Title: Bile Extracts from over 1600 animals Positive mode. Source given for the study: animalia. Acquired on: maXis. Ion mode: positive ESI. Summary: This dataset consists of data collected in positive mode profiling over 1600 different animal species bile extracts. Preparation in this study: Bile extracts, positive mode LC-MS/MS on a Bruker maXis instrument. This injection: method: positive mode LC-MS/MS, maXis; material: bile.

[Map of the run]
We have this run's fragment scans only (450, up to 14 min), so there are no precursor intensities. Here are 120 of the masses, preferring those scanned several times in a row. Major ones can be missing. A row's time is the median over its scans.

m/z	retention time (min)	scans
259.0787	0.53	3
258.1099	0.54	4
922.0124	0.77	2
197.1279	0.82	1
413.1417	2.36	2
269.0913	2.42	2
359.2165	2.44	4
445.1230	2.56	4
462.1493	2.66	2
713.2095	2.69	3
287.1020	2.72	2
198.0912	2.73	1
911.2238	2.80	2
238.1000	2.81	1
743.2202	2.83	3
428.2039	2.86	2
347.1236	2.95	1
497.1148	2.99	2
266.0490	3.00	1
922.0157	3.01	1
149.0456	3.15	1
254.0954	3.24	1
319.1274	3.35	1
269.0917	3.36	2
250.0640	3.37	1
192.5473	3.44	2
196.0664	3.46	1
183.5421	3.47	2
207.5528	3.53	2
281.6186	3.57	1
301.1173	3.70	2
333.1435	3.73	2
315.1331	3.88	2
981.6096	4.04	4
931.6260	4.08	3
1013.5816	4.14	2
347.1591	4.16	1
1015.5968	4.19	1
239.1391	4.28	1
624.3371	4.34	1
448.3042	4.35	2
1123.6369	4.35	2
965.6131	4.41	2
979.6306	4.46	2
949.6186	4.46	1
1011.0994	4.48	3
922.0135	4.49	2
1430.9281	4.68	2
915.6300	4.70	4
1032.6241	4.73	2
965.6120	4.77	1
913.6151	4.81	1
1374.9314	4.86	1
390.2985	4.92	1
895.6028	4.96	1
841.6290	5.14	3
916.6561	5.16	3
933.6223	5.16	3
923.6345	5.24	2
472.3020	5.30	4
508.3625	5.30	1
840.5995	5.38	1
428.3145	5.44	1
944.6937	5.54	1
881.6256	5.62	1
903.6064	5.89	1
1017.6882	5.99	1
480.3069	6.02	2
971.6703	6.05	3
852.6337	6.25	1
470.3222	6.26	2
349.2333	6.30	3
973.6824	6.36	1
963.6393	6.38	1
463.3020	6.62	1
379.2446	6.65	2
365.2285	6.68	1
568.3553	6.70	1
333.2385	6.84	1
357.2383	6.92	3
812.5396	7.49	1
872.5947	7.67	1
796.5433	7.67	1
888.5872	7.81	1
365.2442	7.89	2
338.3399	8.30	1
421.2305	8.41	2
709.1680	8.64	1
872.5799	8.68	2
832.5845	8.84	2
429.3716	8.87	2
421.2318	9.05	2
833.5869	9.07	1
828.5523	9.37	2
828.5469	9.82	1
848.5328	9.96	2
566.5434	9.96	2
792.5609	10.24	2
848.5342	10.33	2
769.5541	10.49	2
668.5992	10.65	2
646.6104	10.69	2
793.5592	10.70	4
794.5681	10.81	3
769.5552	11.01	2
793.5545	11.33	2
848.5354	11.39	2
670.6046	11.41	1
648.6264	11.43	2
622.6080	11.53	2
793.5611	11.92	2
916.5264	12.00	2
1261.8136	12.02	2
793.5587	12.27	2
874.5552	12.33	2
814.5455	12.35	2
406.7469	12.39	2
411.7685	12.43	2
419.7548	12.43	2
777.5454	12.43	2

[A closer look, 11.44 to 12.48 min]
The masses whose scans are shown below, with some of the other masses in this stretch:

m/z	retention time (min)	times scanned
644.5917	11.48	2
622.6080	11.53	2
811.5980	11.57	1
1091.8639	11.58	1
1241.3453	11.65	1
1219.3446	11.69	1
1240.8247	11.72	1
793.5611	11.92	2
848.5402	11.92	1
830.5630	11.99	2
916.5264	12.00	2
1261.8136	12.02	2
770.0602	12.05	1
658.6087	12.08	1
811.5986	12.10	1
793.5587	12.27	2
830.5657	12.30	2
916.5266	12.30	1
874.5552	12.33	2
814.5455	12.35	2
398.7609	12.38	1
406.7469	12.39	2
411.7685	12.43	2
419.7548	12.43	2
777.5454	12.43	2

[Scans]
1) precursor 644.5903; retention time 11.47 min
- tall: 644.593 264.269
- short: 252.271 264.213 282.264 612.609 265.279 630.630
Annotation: A weak lead: Cer 40:1;O2, C40H79NO3, [M+Na]+. Estimated probability 0.62.
Annotated peaks:
- 644.593 C40H79NNaO3+ precursor
- 264.269 C18H34N+

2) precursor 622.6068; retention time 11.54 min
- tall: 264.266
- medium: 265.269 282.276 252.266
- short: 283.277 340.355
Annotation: Elutes with scan 1, and together they fit one molecule, C40H79NO3, as [M+Na]+ there and [M+H]+ here. That would make the ion C40H80NO3+.
Annotated peaks:
- 282.276 C18H36NO+
- 264.266 C18H34N+
- 252.266 C17H34N+

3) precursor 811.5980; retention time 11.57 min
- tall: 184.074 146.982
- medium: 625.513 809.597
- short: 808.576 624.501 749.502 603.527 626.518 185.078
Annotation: A weak lead: PC 38:4, C46H84NO8P, [M+H]+. The selected precursor is its M+1 isotope peak. Estimated probability 0.65.

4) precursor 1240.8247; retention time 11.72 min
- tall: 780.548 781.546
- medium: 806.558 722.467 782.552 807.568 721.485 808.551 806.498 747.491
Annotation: [M+Na]+ of C62H111N11O13; a weak lead is Cyclosporin C, CC=CCC(C)C(O)C1C(=O)NC(C(C)O)C(=O)N(C)CC(=O)N(C)C(CC(C)C)C(=O)NC(C(C)C)C(=O)N(C)C(CC(C)C)C(=O)NC(C)C(=O)NC(C)C(=O)N(C)C(CC(C)C)C(=O)N(C)C(CC(C)C)C(=O)N(C)C(C(C)C)C(=O)N1C or something close to it. Estimated probability 0.58. Class: Peptidomimetics.

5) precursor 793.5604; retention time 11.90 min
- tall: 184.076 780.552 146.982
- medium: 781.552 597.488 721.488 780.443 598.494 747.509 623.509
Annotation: Best ion formula, uncertain: C45H79NO8P+.

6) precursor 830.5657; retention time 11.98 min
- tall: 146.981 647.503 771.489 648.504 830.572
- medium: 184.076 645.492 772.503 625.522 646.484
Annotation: [M+Na]+ of PC 38:5, C46H82NO8P. Estimated probability 0.90.
Annotated peaks:
- 830.572 C46H82NNaO8P+ precursor
- 771.489 C43H73NaO8P+ (C3H9N lost)
- 625.522 C41H69O4+
- 146.981 C2H5NaO4P+

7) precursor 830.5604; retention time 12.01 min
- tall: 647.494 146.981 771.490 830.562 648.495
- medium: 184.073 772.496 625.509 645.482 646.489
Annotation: [M+Na]+ of PC 38:5, C46H82NO8P. Estimated probability 0.91.
Annotated peaks:
- 830.562 C46H82NNaO8P+ precursor
- 771.490 C43H73NaO8P+ (C3H9N lost)
- 146.981 C2H5NaO4P+

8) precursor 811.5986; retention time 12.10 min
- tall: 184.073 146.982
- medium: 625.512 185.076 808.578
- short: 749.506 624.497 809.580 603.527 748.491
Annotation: A weak lead: PC 38:4, C46H84NO8P, [M+H]+. The selected precursor is its M+1 isotope peak. Estimated probability 0.69.

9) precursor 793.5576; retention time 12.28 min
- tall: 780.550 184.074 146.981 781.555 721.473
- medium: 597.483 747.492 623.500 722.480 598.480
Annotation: Best ion formula, uncertain: C45H79NO8P+.

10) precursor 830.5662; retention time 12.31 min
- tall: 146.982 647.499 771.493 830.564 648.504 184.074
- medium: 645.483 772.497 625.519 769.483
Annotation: [M+Na]+ of PC 38:5, C46H82NO8P. Estimated probability 0.91.
Annotated peaks:
- 771.493 C43H73NaO8P+ (C3H9N lost)
- 146.982 C2H5NaO4P+

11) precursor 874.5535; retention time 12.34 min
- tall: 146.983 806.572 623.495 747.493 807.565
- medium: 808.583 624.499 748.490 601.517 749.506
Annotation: Best ion formula, uncertain: C47H82NNaO10P+. This ion alone may not settle the call. Estimated probability 0.74.

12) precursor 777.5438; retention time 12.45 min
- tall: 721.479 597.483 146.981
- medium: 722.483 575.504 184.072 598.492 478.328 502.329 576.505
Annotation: Best ion formula, uncertain: C45H78O8P+. This ion alone may not settle the call. Estimated probability 0.75.
Annotated peaks:
- 721.479 C41H70O8P+ (C4H8 lost)
- 575.504 C37H67O4+

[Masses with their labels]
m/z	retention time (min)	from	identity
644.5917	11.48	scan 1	tentatively Cer 40:1;O2, C40H79NO3 [M+Na]+
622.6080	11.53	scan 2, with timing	probably [M+H]+ of the molecule that gives 644.5917 (tentatively Cer 40:1;O2)
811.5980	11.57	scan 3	perhaps an isotope peak of C46H85NO8P+
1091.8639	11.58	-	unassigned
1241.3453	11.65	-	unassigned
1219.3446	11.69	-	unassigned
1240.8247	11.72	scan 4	tentatively Cyclosporin C or an isomer, C62H111N11O13 [M+Na]+
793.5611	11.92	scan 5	perhaps an isotope peak of C45H79NO8P+
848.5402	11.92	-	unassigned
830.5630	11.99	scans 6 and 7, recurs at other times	PC 38:5, C46H82NO8P [M+Na]+ (perhaps background, or a peak's tail)
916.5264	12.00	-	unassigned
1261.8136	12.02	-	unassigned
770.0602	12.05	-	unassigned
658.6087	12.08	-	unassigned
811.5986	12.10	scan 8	perhaps an isotope peak of C46H85NO8P+
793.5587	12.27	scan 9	perhaps an isotope peak of C45H79NO8P+
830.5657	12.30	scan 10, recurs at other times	PC 38:5, C46H82NO8P [M+Na]+ (perhaps background, or a peak's tail)
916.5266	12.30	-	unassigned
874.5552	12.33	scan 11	tentatively C47H82NNaO10P+
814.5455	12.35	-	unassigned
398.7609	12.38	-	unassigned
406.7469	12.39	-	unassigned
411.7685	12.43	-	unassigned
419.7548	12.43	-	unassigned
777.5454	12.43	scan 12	tentatively C45H78O8P+

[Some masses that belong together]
- At 11.48 min, 2 masses probably come from one molecule, tentatively Cer 40:1;O2 (C40H79NO3): 644.5917 [M+Na]+ and 622.6080 [M+H]+.